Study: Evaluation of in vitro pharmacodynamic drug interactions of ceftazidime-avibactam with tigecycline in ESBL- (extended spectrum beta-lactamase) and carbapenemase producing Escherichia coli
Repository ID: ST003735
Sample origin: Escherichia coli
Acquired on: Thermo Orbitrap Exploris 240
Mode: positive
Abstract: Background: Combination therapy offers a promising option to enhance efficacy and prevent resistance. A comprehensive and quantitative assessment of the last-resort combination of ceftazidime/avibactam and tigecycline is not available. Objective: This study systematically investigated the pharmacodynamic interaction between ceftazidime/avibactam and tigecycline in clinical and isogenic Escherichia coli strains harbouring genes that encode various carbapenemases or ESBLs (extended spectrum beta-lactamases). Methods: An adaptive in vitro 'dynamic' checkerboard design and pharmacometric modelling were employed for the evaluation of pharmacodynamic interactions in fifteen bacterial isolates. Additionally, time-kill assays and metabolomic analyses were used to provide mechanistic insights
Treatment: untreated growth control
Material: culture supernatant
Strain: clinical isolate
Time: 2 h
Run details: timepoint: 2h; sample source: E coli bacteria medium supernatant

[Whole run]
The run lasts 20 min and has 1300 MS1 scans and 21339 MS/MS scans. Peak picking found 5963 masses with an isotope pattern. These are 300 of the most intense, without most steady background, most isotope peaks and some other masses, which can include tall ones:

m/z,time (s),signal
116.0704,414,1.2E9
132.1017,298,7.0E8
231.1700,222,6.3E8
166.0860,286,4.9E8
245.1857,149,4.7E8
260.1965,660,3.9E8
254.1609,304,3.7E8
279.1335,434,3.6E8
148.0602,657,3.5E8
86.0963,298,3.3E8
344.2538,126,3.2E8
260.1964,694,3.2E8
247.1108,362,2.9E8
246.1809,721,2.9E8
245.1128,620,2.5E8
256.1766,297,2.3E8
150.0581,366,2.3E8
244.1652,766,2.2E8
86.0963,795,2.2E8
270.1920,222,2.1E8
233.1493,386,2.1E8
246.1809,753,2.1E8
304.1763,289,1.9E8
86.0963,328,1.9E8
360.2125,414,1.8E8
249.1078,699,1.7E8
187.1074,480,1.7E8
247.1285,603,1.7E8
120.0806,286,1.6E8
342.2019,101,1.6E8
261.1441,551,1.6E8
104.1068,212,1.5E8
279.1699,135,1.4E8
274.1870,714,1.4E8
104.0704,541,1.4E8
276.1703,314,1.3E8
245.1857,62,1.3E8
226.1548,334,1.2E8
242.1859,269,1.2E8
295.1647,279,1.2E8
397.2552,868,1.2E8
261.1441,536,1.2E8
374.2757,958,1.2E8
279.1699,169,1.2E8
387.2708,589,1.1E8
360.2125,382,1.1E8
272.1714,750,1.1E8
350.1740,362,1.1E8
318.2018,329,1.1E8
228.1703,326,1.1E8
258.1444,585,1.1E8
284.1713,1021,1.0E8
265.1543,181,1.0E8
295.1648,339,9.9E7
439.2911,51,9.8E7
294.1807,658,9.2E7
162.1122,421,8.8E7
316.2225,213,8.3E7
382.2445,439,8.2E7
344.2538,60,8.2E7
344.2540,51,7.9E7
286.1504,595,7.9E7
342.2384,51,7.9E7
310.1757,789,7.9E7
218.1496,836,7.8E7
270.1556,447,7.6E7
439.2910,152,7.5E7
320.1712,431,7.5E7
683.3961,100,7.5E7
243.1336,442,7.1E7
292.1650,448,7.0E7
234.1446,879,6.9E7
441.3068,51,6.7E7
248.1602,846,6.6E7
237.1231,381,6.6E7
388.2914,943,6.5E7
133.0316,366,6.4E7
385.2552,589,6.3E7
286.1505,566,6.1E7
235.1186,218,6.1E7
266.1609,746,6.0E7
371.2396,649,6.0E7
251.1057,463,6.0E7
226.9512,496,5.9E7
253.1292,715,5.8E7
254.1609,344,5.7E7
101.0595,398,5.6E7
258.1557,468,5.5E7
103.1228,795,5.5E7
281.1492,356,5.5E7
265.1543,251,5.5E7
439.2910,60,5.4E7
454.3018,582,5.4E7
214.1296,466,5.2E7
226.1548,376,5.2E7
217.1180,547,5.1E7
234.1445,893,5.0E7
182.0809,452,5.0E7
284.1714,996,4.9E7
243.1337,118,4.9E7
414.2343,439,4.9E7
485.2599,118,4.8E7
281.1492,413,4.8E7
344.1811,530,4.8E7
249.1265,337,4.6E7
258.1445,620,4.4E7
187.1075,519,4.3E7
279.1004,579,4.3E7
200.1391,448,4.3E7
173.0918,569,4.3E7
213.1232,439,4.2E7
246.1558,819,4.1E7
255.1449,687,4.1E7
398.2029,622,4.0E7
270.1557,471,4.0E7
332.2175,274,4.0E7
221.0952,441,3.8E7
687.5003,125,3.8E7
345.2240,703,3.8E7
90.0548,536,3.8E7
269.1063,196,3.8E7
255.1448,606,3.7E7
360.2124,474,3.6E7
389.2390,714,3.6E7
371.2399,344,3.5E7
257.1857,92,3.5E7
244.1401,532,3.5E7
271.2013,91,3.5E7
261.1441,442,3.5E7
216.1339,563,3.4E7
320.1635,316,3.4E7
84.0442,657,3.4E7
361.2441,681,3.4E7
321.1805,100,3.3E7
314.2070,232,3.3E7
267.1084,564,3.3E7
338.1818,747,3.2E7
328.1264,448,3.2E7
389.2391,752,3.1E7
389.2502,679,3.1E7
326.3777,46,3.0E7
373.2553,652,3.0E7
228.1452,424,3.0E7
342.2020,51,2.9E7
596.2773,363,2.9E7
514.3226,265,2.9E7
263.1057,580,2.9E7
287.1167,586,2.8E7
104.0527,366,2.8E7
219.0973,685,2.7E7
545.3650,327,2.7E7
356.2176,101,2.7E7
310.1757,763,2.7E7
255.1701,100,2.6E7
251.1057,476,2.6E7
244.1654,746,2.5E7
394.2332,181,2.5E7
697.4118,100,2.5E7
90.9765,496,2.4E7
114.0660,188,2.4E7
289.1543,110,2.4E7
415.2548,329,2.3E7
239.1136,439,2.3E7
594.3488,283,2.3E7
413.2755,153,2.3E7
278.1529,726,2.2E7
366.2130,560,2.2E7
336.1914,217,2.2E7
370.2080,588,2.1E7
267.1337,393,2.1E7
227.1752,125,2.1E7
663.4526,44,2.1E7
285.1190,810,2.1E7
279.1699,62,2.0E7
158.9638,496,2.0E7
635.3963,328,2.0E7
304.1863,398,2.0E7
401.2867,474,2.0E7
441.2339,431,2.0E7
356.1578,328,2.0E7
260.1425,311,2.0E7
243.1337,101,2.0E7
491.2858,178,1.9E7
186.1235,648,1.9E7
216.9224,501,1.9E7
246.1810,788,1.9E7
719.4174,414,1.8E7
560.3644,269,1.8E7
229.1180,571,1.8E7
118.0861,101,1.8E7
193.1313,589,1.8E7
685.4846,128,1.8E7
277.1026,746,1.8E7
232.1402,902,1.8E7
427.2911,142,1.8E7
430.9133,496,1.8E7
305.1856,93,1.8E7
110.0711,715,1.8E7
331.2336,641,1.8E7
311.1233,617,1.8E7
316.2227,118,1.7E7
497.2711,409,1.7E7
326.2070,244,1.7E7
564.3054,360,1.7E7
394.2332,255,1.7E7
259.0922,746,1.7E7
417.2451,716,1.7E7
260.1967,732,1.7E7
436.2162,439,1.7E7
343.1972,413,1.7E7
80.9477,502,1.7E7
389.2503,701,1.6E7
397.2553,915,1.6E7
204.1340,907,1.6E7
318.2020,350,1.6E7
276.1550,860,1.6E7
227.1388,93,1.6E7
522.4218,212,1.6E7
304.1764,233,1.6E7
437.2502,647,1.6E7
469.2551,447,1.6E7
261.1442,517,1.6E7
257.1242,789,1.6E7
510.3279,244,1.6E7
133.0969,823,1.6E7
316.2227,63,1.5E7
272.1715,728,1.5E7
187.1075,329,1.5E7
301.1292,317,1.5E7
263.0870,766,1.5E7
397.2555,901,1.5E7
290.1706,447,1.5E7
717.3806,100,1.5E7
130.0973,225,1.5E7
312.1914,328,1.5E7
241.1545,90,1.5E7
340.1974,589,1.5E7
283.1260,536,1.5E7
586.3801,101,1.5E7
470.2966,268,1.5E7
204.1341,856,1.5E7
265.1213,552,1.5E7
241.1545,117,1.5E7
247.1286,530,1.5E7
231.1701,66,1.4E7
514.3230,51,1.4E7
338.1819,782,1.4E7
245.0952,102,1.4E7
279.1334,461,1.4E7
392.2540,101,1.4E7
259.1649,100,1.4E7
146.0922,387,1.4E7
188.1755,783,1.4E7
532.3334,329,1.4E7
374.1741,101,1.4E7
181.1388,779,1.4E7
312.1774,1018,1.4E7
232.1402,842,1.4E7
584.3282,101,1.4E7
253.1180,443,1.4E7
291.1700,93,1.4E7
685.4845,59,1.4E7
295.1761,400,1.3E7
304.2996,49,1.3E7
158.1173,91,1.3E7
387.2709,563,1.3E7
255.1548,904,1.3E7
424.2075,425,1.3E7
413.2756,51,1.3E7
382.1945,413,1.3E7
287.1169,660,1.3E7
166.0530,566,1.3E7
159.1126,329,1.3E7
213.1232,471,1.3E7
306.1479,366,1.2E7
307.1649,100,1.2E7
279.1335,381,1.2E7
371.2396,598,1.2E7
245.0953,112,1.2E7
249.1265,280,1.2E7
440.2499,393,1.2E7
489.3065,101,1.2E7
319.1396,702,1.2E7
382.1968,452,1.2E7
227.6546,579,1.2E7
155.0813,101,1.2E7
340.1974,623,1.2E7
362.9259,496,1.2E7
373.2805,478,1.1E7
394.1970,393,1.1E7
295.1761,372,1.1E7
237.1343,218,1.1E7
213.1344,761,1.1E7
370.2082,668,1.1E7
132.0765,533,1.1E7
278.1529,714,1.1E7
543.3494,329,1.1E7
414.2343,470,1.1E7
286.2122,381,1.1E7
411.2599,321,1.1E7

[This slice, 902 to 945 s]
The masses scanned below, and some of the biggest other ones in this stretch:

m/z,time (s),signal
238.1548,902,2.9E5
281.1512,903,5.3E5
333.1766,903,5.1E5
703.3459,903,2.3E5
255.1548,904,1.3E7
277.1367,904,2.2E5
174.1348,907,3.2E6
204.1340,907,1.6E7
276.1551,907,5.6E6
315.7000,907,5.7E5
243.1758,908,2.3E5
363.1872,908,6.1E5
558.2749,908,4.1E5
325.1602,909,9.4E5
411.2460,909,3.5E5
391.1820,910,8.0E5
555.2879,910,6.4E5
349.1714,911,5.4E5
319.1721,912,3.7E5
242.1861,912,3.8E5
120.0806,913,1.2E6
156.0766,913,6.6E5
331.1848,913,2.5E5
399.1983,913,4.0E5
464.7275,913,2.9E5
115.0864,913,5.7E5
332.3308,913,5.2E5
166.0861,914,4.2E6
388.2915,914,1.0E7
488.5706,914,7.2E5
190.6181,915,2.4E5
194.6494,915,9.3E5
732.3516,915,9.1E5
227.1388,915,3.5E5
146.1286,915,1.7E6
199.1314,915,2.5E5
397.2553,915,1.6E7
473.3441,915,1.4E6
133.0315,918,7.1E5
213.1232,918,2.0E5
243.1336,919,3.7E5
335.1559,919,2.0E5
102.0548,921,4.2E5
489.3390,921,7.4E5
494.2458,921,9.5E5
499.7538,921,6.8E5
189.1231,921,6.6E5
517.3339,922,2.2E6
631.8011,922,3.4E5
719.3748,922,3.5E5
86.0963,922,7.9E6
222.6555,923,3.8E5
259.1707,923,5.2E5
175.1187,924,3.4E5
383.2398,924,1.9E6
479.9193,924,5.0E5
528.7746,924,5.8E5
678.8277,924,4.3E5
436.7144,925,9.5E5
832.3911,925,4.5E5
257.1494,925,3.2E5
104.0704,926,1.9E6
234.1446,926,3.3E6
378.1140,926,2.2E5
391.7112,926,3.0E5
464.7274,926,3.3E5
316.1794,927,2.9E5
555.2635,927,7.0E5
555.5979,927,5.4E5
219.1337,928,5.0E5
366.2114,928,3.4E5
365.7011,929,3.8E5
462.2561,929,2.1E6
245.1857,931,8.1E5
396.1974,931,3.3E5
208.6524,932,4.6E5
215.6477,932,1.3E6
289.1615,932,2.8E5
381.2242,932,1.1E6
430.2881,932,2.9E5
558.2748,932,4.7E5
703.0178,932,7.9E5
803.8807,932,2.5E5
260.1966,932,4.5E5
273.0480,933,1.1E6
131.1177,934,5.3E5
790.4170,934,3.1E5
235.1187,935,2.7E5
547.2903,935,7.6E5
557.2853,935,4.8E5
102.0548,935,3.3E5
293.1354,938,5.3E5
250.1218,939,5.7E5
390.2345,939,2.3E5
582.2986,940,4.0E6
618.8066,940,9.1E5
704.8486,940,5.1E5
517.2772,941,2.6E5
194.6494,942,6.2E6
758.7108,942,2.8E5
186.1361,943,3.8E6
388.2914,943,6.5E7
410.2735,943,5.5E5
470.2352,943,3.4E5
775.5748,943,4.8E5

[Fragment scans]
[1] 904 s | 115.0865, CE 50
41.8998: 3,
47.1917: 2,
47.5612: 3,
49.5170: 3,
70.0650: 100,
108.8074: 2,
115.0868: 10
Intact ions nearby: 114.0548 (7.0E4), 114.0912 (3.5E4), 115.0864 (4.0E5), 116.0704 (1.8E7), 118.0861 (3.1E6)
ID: Ion formula C5H11N2O+; adduct and structure open. A better scan would help confirm this. Estimated probability 0.98.
Annotated peaks: 70.0650 C4H8N+; 115.0868 C5H11N2O+ (precursor)

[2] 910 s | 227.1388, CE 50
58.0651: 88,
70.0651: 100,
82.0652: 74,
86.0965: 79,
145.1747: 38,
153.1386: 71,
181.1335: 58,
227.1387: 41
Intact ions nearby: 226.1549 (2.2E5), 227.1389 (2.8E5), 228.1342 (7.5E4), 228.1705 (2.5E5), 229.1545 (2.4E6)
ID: Likely formula C11H18N2O3 ([M+H]+, ion C11H19N2O3+). Estimated probability 0.95.
Structure candidates for C11H18N2O3 [M+H]+, most likely first: cyclo(L-Leu-L-4-Hyp), CC(C)CC1NC(=O)C2CC(O)CN2C1=O: 12%; CC(C)CC1NC(=O)C2C(O)CCN2C1=O: 10%; CCC(C)C1NC(=O)C2C(O)CCN2C1=O: 7%; CCC(C)C1NC(=O)C2CCC(O)N2C1=O: 4%; Staphyloamide A, CCC(C)C1NC(=O)C2(O)CCCN2C1=O: 4%; other: 63%
Annotated peaks: 58.0651 C3H8N+; 70.0651 C4H8N+; 82.0652 C5H8N+; 86.0965 C5H12N+; 153.1386 C9H17N2+; 181.1335 C10H17N2O+; 227.1387 C11H19N2O3+ (precursor)

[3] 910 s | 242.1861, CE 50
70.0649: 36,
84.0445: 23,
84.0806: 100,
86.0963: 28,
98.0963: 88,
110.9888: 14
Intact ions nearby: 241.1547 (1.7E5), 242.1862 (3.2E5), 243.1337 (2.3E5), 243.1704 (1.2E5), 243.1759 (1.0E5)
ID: Ion formula probably C12H24N3O2+. Estimated probability 0.69.
Annotated peaks: 70.0649 C4H8N+; 84.0445 C4H6NO+; 84.0806 C5H10N+; 86.0963 C5H12N+; 98.0963 C6H12N+

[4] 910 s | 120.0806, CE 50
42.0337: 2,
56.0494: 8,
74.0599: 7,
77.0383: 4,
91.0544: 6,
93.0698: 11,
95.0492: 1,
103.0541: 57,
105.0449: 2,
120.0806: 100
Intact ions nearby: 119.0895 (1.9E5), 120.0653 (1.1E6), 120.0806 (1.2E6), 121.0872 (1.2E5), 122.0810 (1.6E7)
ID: Ion formula C8H10N+; adduct and structure open. Possibly formed in the source. Estimated probability 1.00.
Annotated peaks: 42.0337 C2H4N+; 56.0494 C3H6N+; 77.0383 C6H5+; 91.0544 C7H7+; 93.0698 C7H9+; 103.0541 C8H7+; 120.0806 C8H10N+ (precursor)

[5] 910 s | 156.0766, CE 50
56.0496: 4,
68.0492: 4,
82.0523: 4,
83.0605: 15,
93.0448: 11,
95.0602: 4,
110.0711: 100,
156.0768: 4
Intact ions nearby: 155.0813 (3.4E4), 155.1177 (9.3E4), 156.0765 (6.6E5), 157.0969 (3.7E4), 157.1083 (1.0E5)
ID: Putatively histidine (C6H9N3O2, [M+H]+): c1ncc(CC(N)C(=O)O)[nH]1 Isomers are not excluded.
Annotated peaks: 56.0496 C3H6N+; 68.0492 C4H6N+; 83.0605 C4H7N2+ (piece *Cc1cnc[nH]1); 93.0448 C5H5N2+; 95.0602 C5H7N2+; 110.0711 C5H8N3+ histidine immonium; 156.0768 C6H10N3O2+ (precursor)

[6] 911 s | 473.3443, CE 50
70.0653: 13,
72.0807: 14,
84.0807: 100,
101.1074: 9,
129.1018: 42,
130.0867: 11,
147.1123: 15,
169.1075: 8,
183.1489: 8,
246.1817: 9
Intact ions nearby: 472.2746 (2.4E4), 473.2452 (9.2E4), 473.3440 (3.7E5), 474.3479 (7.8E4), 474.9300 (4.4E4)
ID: Ion formula C22H45N6O5+; adduct and structure open. Estimated probability 0.99. Class: Polypeptides.
Annotated peaks: 70.0653 C4H8N+; 72.0807 C4H10N+; 84.0807 C5H10N+; 101.1074 C5H13N2+; 129.1018 C6H13N2O+; 130.0867 C6H12NO2+; 147.1123 C6H15N2O2+; 169.1075 C7H13N4O+; 183.1489 C10H19N2O+; 246.1817 C11H24N3O3+

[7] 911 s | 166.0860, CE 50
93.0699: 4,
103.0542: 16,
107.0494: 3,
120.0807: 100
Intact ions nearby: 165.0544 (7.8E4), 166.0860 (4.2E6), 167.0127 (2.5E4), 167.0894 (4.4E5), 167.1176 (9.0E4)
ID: Phenylalanine, C9H11NO2, [M+H]+, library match (level 2). SMILES c1cccc(CC(N)C(=O)O)c1.
Annotated peaks: 93.0699 C7H9+; 103.0542 C8H7+; 107.0494 C7H7O+; 120.0807 C8H10N+

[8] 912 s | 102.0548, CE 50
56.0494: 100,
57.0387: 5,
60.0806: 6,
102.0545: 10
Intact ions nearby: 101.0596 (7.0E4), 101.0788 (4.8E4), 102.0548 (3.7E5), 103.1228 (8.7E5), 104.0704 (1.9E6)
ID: Ion formula C4H8NO2+; adduct and structure open. Possibly formed in the source. Estimated probability 1.00.
Annotated peaks: 56.0494 C3H6N+; 102.0545 C4H8NO2+ (precursor)

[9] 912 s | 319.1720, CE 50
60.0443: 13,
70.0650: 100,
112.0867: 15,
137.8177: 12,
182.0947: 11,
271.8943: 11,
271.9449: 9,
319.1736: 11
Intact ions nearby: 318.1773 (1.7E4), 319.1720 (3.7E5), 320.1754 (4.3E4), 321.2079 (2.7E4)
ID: Likely formula C11H22N6O5 ([M+H]+, ion C11H23N6O5+). Estimated probability 0.95. Class: Polypeptides.
Structure candidates for C11H22N6O5 [M+H]+, most likely first: Arg-Ser-Gly, NC(N)=NCCCC(N)C(=O)NC(CO)C(=O)NCC(=O)O: 41%; Ser-Arg-Gly, NC(N)=NCCCC(NC(=O)C(N)CO)C(=O)NCC(=O)O: 7%; other: 52%
Annotated peaks: 60.0443 C2H6NO+; 70.0650 C4H8N+; 112.0867 C5H10N3+; 319.1736 C11H23N6O5+ (precursor)

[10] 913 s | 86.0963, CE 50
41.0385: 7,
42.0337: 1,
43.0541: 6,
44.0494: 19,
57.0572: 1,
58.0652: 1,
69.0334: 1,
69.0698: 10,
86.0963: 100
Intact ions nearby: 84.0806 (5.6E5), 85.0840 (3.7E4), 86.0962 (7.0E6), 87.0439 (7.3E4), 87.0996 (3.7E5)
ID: Ion formula C5H12N+; adduct and structure open. Estimated probability 1.00.
Annotated peaks: 41.0385 C3H5+; 43.0541 C3H7+; 44.0494 C2H6N+; 69.0698 C5H9+; 86.0963 C5H12N+ (precursor)

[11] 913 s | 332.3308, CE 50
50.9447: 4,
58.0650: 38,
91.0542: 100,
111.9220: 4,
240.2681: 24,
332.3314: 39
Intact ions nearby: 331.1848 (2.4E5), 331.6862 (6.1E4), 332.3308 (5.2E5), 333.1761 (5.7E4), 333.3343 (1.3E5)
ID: Ion formula C23H42N+; adduct and structure open. Estimated probability 1.00.
Annotated peaks: 58.0650 C3H8N+; 91.0542 C7H7+; 240.2681 C16H34N+; 332.3314 C23H42N+ (precursor)

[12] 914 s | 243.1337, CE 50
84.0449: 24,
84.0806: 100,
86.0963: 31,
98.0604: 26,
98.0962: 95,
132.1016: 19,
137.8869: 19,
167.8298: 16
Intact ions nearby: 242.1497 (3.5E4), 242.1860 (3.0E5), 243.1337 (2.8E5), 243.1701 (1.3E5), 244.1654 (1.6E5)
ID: Ion formula C11H19N2O4+; adduct and structure open. Estimated probability 0.99.
Annotated peaks: 84.0449 C4H6NO+; 84.0806 C5H10N+; 86.0963 C5H12N+; 98.0604 C5H8NO+; 98.0962 C6H12N+; 132.1016 C6H14NO2+

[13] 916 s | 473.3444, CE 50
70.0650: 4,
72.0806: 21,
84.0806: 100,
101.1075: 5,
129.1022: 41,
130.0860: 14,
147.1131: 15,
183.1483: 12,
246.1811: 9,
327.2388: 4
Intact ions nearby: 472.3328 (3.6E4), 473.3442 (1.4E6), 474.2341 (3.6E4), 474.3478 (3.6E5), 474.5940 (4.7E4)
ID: Likely formula C22H44N6O5 ([M+H]+, ion C22H45N6O5+). Estimated probability 0.99.
Structure candidates for C22H44N6O5 [M+H]+, most likely first: CC(C)C(NC(=O)C(N)CCCCN)C(=O)NC(C(=O)NC(CCCCN)C(=O)O)C(C)C (in silico): 21%; other: 79%
Annotated peaks: 72.0806 C4H10N+; 84.0806 C5H10N+; 101.1075 C5H13N2+; 129.1022 C6H13N2O+; 130.0860 C6H12NO2+; 147.1131 C6H15N2O2+; 183.1483 C10H19N2O+; 246.1811 C11H24N3O3+

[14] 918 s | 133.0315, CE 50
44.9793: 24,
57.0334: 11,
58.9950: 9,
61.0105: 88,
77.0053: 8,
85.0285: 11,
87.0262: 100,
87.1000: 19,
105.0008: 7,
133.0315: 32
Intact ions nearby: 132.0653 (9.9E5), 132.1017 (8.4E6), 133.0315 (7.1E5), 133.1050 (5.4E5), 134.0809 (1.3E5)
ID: Ion formula C5H9O2S+; adduct and structure open. Estimated probability 1.00.
Annotated peaks: 44.9793 CHS+; 57.0334 C3H5O+; 58.9950 C2H3S+; 61.0105 C2H5S+; 77.0053 C2H5OS+; 85.0285 C4H5O2+; 87.0262 C4H7S+; 105.0008 C3H5O2S+; 133.0315 C5H9O2S+ (precursor)

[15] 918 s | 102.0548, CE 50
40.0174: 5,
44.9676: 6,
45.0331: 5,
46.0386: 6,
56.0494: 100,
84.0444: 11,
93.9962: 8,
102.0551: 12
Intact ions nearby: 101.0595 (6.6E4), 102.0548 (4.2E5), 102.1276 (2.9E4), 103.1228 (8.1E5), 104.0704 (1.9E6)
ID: Ion formula C4H8NO2+; adduct and structure open. Estimated probability 1.00. Class: Carboxylic acids and derivatives. Possibly formed in the source.
Annotated peaks: 40.0174 C2H2N+; 45.0331 C2H5O+; 56.0494 C3H6N+; 84.0444 C4H6NO+; 102.0551 C4H8NO2+ (precursor)

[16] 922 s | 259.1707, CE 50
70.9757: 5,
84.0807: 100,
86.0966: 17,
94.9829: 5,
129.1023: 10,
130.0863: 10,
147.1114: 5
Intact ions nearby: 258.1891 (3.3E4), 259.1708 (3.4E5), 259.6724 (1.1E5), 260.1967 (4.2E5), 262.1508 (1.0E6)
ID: Formula: undetermined. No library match.

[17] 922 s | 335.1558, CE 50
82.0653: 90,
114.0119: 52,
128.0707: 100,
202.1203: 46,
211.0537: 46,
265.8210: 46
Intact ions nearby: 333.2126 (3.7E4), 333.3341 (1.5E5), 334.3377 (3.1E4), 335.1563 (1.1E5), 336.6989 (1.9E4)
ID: Ion formula C12H23N4O7+; adduct and structure open. A better scan would help confirm this. Estimated probability 0.94.
Structure candidates for C12H22N4O7 [M+H]+, most likely first: NCC(O)CCC(NC(=O)CNC(=O)C(N)CC(=O)O)C(=O)O (in silico): 8%; NCC(=O)NC(CC(=O)O)C(=O)NC(CCC(O)CN)C(=O)O (in silico): 3%; other: 89%
Annotated peaks: 82.0653 C5H8N+; 128.0707 C6H10NO2+

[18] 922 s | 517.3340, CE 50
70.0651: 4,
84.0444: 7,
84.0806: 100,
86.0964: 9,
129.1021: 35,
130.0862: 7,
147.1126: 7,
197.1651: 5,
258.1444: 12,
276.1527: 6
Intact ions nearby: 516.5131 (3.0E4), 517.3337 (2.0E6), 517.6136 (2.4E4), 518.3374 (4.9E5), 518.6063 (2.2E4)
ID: Ion formula C23H45N6O7+; adduct and structure open. Estimated probability 1.00.
Annotated peaks: 84.0444 C4H6NO+; 84.0806 C5H10N+; 86.0964 C5H12N+; 129.1021 C6H13N2O+; 130.0862 C6H12NO2+; 147.1126 C6H15N2O2+; 197.1651 C11H21N2O+; 258.1444 C11H20N3O4+

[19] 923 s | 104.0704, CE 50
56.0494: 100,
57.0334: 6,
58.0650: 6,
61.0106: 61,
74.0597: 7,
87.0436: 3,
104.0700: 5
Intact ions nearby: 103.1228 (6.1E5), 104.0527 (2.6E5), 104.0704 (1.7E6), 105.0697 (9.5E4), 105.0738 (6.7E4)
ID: Likely formula C4H9NO2 ([M+H]+, ion C4H10NO2+). Estimated probability 0.86.
Structure candidates for C4H9NO2 [M+H]+, most likely first: (3-aminooxetan-3-yl)methanol, NC1(CO)COC1: 11%; other: 89%
Annotated peaks: 56.0494 C3H6N+; 57.0334 C3H5O+; 58.0650 C3H8N+; 74.0597 C3H8NO+; 104.0700 C4H10NO2+ (precursor)

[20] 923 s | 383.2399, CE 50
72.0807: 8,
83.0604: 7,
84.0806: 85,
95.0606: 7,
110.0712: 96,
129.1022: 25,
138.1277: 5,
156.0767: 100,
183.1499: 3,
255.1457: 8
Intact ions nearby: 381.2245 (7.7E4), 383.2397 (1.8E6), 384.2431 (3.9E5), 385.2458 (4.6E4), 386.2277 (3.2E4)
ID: Tentatively CC(C)C(NC(=O)C(N)CCCCN)C(=O)NC(Cc1cnc[nH]1)C(=O)O or a related isomer (C17H30N6O4, [M+H]+). Estimated probability 0.62.
Annotated peaks: 72.0807 C4H10N+; 83.0604 C4H7N2+; 84.0806 C5H10N+; 95.0606 C5H7N2+; 110.0712 C5H8N3+; 129.1022 C6H13N2O+; 138.1277 C9H16N+; 156.0767 C6H10N3O2+; 255.1457 C11H19N4O3+

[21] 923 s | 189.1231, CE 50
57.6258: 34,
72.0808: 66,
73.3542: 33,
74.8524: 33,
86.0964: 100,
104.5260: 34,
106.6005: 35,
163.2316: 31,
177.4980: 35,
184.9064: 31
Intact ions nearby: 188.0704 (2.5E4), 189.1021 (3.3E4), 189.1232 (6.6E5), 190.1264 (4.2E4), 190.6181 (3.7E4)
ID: Ion formula C8H17N2O3+; adduct and structure open. Possibly formed in the source. Much of the strong signal is not assigned to this ion.

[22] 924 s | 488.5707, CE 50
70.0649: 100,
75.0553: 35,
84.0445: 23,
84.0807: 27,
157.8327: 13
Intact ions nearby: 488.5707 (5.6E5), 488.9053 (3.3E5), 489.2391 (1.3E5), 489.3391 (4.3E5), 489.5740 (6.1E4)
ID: Small ions: 84.0807 C5H10N+, 84.0445 C4H6NO+, 75.0553 C2H7N2O+, 70.0649 C4H8N+. Formula: undetermined. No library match.

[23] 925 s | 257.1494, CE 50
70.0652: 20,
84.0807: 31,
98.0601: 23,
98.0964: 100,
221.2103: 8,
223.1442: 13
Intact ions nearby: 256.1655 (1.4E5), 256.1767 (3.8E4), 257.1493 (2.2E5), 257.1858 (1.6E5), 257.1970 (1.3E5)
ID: Likely formula C12H20N2O4 ([M+H]+, ion C12H21N2O4+). Estimated probability 0.74. The spectrum may be mixed.
Structure candidates for C12H20N2O4 [M+H]+, most likely first: CCC(C)C(NC(=O)CN1CCCC1=O)C(=O)O: 10%; CC(C)CC(NC(=O)C1CCCN1C=O)C(=O)O (in silico): 6%; CCC(C)C(NC(=O)C1CCCN1C=O)C(=O)O (in silico): 5%; CC(C)CC(NC(=O)CN1CCCC1=O)C(=O)O: 3%; other: 76%
Annotated peaks: 70.0652 C4H8N+; 84.0807 C5H10N+; 98.0601 C5H8NO+; 98.0964 C6H12N+

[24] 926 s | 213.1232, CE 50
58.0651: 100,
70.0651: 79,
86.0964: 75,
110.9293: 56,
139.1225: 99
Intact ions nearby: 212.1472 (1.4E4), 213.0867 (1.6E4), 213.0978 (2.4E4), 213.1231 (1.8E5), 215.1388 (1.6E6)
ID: Ion formula probably C10H17N2O3+. Estimated probability 0.89.
Annotated peaks: 58.0651 C3H8N+; 70.0651 C4H8N+; 86.0964 C5H12N+; 139.1225 C8H15N2+

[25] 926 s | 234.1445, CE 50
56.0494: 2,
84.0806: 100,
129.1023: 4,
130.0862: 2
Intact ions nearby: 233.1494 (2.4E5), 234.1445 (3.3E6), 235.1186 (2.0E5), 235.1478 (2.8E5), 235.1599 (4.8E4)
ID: Likely formula C9H19N3O4 ([M+H]+, ion C9H20N3O4+). Estimated probability 1.00.
Structure candidates for C9H19N3O4 [M+H]+, most likely first: Seryl-lysine, NCCCCC(NC(=O)C(N)CO)C(=O)O: 33%; Lysyl-serine, NCCCCC(N)C(=O)NC(CO)C(=O)O: 5%; other: 62%
Annotated peaks: 84.0806 C5H10N+

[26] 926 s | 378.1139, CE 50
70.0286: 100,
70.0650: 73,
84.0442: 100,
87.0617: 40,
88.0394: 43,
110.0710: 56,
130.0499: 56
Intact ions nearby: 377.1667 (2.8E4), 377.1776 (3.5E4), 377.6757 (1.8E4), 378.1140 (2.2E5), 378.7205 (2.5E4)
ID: Likely formula C13H19N3O10 ([M+H]+, ion C13H20N3O10+). Estimated probability 0.91.
Annotated peaks: 70.0286 C3H4NO+; 70.0650 C4H8N+; 84.0442 C4H6NO+; 88.0394 C3H6NO2+; 110.0710 C5H8N3+; 130.0499 C5H8NO3+

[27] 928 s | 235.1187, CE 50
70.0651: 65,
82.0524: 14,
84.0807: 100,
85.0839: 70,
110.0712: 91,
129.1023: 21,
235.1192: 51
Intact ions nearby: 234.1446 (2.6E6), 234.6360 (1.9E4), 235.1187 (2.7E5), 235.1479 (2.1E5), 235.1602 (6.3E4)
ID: [M+H]+ of C11H14N4O2, probably Cyclo(his-pro), O=C1C(Cc2cnc[nH]2)N=C(O)C2CCCN12. Estimated probability 0.88. The spectrum may be mixed.
Structure candidates for C11H14N4O2 [M+H]+, most likely first: Cyclo(his-pro), O=C1C(Cc2cnc[nH]2)N=C(O)C2CCCN12: 88%; other: 12%
Annotated peaks: 70.0651 C4H8N+ pyrrolinium (proline/pyrrolidine immonium); 84.0807 C5H10N+; 110.0712 C5H8N3+ histidine immonium; 235.1192 C11H15N4O2+ (precursor)

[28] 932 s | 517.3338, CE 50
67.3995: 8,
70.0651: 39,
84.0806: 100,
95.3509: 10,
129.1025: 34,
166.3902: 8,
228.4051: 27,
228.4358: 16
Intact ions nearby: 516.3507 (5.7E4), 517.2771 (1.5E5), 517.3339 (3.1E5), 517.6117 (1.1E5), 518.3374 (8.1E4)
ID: Ion formula C23H45N6O7+; adduct and structure open. A better scan would help confirm this. Estimated probability 0.97.
Annotated peaks: 70.0651 C4H8N+; 84.0806 C5H10N+; 129.1025 C6H13N2O+

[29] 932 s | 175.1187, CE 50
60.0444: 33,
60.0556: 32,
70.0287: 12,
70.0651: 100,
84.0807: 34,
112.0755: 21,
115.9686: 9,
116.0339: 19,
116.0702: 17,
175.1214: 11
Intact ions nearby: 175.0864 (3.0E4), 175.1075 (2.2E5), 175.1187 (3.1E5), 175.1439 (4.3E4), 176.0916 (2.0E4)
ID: [M+H]+ of C6H14N4O2, probably Arginine, NC(N)=NCCCC(N)C(=O)O. Estimated probability 0.72. The spectrum may be mixed.
Structure candidates for C6H14N4O2 [M+H]+, most likely first: Arginine, NC(N)=NCCCC(N)C(=O)O: 72%; other: 28%
Annotated peaks: 60.0444 C2H6NO+; 70.0287 C3H4NO+; 70.0651 C4H8N+; 84.0807 C5H10N+; 116.0702 C5H10NO2+ (piece *CCCC(N)C(=O)O)

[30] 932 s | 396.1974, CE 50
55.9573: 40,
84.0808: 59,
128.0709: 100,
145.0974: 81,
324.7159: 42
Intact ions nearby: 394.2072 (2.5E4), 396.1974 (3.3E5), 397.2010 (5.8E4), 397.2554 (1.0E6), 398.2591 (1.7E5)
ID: Likely formula C15H29N3O9 ([M+H]+, ion C15H30N3O9+). A better scan would help confirm this. Estimated probability 0.74.
Annotated peaks: 84.0808 C5H10N+; 128.0709 C6H10NO2+; 145.0974 C6H13N2O2+

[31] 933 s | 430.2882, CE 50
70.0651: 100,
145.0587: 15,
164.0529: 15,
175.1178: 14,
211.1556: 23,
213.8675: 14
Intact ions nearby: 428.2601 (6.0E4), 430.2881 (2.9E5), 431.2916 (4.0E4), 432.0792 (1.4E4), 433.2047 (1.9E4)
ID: Small ions: 70.0651 C4H8N+. Formula: undetermined. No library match.

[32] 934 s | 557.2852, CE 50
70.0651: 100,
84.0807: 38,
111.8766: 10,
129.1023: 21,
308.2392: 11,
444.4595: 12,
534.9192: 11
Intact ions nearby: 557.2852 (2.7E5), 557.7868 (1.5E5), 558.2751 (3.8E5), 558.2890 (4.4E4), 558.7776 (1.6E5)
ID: Small ions: 129.1023 C6H13N2O+, 84.0807 C5H10N+, 70.0651 C4H8N+. Ranked ion formulas (unconfirmed): C30H41N2O8+, score 0.29. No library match.

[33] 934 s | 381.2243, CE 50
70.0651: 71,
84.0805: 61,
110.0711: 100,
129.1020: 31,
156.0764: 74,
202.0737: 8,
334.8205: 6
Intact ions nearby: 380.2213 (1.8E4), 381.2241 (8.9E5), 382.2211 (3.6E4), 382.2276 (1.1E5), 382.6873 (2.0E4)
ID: Tentatively NCCCCC(NC(=O)C1CCCN1)C(=O)NC(Cc1cnc[nH]1)C(=O)O or a related isomer (C17H28N6O4, [M+H]+). Estimated probability 0.67.
Annotated peaks: 70.0651 C4H8N+; 84.0805 C5H10N+; 110.0711 C5H8N3+; 129.1020 C6H13N2O+; 156.0764 C6H10N3O2+

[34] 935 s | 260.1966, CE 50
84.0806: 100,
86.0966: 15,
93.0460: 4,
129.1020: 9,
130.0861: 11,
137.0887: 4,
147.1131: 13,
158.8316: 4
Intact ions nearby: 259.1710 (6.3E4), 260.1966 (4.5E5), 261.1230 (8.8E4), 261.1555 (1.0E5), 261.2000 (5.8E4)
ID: [M+H]+ of H-Lys-Leu-OH (C12H25N3O3); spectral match. CC(C)CC(NC(=O)C(N)CCCCN)C(=O)O Alternative with the same formula: Lysyl-Isoleucine (CCC(C)C(NC(=O)C(N)CCCCN)C(=O)O).
Annotated peaks: 84.0806 C5H10N+; 86.0966 C5H12N+; 129.1020 C6H13N2O+; 130.0861 C6H12NO2+; 147.1131 C6H15N2O2+

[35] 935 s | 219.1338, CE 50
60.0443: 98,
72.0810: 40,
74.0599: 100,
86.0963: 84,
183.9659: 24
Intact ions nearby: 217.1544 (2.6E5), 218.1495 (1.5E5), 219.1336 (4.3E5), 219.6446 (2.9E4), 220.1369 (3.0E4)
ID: Likely formula C9H18N2O4 ([M+H]+, ion C9H19N2O4+). Estimated probability 0.99.
Annotated peaks: 60.0443 C2H6NO+; 72.0810 C4H10N+; 74.0599 C3H8NO+; 86.0963 C5H12N+

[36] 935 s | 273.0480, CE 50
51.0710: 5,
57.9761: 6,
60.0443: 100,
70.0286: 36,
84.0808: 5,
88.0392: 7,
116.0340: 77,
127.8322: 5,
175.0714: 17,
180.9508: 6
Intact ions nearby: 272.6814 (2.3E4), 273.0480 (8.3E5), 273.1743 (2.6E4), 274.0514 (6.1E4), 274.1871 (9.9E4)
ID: Likely formula C6H13N2O8P ([M+H]+, ion C6H14N2O8P+). Estimated probability 0.99.
Structure candidates for C6H13N2O8P [M+H]+, most likely first: NC(CO)C(=O)NC(COP(=O)(O)O)C(=O)O (in silico): 13%; NC(COP(=O)(O)O)C(=O)NC(CO)C(=O)O (in silico): 7%; other: 80%
Annotated peaks: 60.0443 C2H6NO+; 70.0286 C3H4NO+; 84.0808 C5H10N+; 88.0392 C3H6NO2+; 116.0340 C4H6NO3+; 175.0714 C6H11N2O4+

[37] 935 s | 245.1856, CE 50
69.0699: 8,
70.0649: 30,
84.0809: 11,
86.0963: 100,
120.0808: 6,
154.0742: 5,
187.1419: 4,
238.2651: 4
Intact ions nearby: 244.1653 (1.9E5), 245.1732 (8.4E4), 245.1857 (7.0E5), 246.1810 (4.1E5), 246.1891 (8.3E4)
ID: Tentatively H-Leu-Ile-OH, CCC(C)C(NC(=O)C(N)CC(C)C)C(=O)O or a related isomer (C12H24N2O3, [M+H]+). Estimated probability 0.57.
Annotated peaks: 69.0699 C5H9+; 70.0649 C4H8N+; 84.0809 C5H10N+; 86.0963 C5H12N+; 120.0808 C8H10N+

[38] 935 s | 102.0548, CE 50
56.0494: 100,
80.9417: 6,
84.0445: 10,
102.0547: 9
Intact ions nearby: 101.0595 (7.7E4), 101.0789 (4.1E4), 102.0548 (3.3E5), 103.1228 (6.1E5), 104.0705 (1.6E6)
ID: Ion formula C4H8NO2+; adduct and structure open. Possibly formed in the source. Estimated probability 1.00.
Annotated peaks: 56.0494 C3H6N+; 84.0445 C4H6NO+; 102.0547 C4H8NO2+ (precursor)

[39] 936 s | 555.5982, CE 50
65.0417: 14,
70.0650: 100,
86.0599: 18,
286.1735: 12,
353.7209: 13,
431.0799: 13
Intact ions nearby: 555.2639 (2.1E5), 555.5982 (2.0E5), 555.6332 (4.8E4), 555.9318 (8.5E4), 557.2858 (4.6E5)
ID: Small ions: 86.0599 C4H8NO+, 70.0650 C4H8N+. Formula: undetermined. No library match. The spectrum may be mixed.

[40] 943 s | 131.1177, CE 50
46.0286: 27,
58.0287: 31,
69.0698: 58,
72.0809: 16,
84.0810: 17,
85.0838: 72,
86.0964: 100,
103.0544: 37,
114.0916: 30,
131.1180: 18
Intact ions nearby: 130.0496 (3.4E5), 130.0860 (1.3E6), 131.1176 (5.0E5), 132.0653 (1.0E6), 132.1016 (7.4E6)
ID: Likely formula C6H14N2O ([M+H]+, ion C6H15N2O+). Estimated probability 0.97. Class: Carboxylic acids and derivatives.
Structure candidates for C6H14N2O [M+H]+, most likely first: N-(5-aminopentyl)formamide, NCCCCCNC=O: 45%; other: 55%
Annotated peaks: 46.0286 CH4NO+; 58.0287 C2H4NO+; 69.0698 C5H9+; 72.0809 C4H10N+; 84.0810 C5H10N+; 86.0964 C5H12N+; 114.0916 C6H12NO+; 131.1180 C6H15N2O+ (precursor)

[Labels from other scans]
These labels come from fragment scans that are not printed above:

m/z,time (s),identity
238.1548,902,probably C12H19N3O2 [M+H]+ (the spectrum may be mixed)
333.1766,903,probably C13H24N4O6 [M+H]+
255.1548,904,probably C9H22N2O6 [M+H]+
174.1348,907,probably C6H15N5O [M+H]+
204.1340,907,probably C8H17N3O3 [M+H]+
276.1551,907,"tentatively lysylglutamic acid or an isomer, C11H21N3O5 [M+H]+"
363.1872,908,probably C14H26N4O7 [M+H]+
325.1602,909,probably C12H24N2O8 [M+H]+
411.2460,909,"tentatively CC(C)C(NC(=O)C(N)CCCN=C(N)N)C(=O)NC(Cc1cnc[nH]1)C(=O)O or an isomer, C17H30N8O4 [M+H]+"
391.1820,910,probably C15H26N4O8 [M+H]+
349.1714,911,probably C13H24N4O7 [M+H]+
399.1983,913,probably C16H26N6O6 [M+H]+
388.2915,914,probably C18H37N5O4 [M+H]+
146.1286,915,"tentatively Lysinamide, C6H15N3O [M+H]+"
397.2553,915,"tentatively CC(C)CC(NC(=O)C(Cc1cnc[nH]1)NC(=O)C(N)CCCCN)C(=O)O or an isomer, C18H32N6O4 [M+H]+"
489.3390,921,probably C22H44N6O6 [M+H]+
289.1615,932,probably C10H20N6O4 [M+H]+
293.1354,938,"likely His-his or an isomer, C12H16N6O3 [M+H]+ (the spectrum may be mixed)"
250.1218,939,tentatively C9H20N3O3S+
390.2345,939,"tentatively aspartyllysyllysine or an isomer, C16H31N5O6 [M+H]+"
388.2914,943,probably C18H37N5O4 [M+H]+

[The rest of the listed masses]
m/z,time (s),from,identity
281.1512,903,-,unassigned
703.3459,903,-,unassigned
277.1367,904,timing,probably [M+Na]+ of the molecule that gives 255.1548 (C9H22N2O6)
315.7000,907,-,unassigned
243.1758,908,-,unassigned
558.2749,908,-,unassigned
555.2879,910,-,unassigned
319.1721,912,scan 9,probably C11H22N6O5 [M+H]+
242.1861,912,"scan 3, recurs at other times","tentatively C12H24N3O2+ (perhaps background, or a peak's tail)"
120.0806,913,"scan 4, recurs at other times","C8H10N+ (perhaps background, or a peak's tail)"
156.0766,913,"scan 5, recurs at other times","putatively histidine, C6H9N3O2 [M+H]+ (perhaps background, or a peak's tail)"
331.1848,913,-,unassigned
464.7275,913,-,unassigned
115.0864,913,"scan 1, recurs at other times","probably C5H11N2O+ (perhaps background, or a peak's tail)"
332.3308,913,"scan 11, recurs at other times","C23H42N+ (perhaps background, or a peak's tail)"
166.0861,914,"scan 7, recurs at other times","putatively Phenylalanine, C9H11NO2 [M+H]+ (perhaps background, or a peak's tail)"
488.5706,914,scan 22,unassigned
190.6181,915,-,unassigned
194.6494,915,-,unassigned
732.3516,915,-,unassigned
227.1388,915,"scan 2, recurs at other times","probably C11H18N2O3 [M+H]+ (perhaps background, or a peak's tail)"
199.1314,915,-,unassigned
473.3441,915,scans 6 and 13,probably C22H44N6O5 [M+H]+
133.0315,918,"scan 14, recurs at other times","C5H9O2S+ (perhaps background, or a peak's tail)"
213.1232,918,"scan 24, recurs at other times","tentatively C10H17N2O3+ (perhaps background, or a peak's tail)"
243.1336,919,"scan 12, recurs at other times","C11H19N2O4+ (perhaps background, or a peak's tail)"
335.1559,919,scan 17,probably C12H23N4O7+
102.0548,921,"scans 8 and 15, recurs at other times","C4H8NO2+ (perhaps background, or a peak's tail)"
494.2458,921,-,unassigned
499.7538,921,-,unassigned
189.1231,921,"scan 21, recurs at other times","probably C8H17N2O3+ (the spectrum may be mixed) (perhaps background, or a peak's tail)"
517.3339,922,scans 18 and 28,C23H45N6O7+
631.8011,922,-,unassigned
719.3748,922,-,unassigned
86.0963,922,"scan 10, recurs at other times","C5H12N+ (perhaps background, or a peak's tail)"
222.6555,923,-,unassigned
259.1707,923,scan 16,unassigned
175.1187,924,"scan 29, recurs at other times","likely Arginine, C6H14N4O2 [M+H]+ (the spectrum may be mixed) (perhaps background, or a peak's tail)"
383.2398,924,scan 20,"tentatively CC(C)C(NC(=O)C(N)CCCCN)C(=O)NC(Cc1cnc[nH]1)C(=O)O or an isomer, C17H30N6O4 [M+H]+"
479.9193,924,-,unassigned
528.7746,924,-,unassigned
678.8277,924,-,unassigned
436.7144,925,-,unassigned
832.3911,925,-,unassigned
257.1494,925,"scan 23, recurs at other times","probably C12H20N2O4 [M+H]+ (the spectrum may be mixed) (perhaps background, or a peak's tail)"
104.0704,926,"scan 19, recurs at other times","probably C4H9NO2 [M+H]+ (perhaps background, or a peak's tail)"
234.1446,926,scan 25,probably C9H19N3O4 [M+H]+
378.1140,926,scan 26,probably C13H19N3O10 [M+H]+
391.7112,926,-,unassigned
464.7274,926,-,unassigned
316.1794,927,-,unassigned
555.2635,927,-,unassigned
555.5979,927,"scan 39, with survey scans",probably an isotope peak of 555.2635
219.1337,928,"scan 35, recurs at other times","probably C9H18N2O4 [M+H]+ (perhaps background, or a peak's tail)"
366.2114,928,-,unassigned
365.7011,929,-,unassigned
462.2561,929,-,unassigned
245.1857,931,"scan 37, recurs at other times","tentatively H-Leu-Ile-OH or an isomer, C12H24N2O3 [M+H]+ (perhaps background, or a peak's tail)"
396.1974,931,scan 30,probably C15H29N3O9 [M+H]+
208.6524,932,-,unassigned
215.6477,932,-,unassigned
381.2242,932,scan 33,"tentatively NCCCCC(NC(=O)C1CCCN1)C(=O)NC(Cc1cnc[nH]1)C(=O)O or an isomer, C17H28N6O4 [M+H]+"
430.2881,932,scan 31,unassigned
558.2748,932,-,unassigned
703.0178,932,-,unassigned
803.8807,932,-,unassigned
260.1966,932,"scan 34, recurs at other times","putatively H-Lys-Leu-OH or an isomer, C12H25N3O3 [M+H]+ (perhaps background, or a peak's tail)"
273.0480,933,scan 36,probably C6H13N2O8P [M+H]+
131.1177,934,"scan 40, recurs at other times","probably C6H14N2O [M+H]+ (perhaps background, or a peak's tail)"
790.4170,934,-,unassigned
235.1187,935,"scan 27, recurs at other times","likely Cyclo(his-pro), C11H14N4O2 [M+H]+ (the spectrum may be mixed) (perhaps background, or a peak's tail)"
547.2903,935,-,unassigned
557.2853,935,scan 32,unassigned
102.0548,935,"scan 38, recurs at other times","C4H8NO2+ (perhaps background, or a peak's tail)"
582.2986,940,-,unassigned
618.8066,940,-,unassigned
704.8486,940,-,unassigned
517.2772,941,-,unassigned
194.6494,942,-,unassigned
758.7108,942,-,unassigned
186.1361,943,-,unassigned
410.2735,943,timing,probably [M+Na]+ of the molecule that gives 388.2914 (C18H37N5O4)
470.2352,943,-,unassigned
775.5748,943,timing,probably [2M+H]+ of the molecule that gives 388.2914 (C18H37N5O4)

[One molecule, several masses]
- At 904 s, 2 masses probably come from one molecule, C9H22N2O6: 255.1548 [M+H]+ and 277.1367 [M+Na]+.
- At 943 s, 3 masses probably come from one molecule, C18H37N5O4: 388.2914 [M+H]+, 410.2735 [M+Na]+ and 775.5748 [2M+H]+.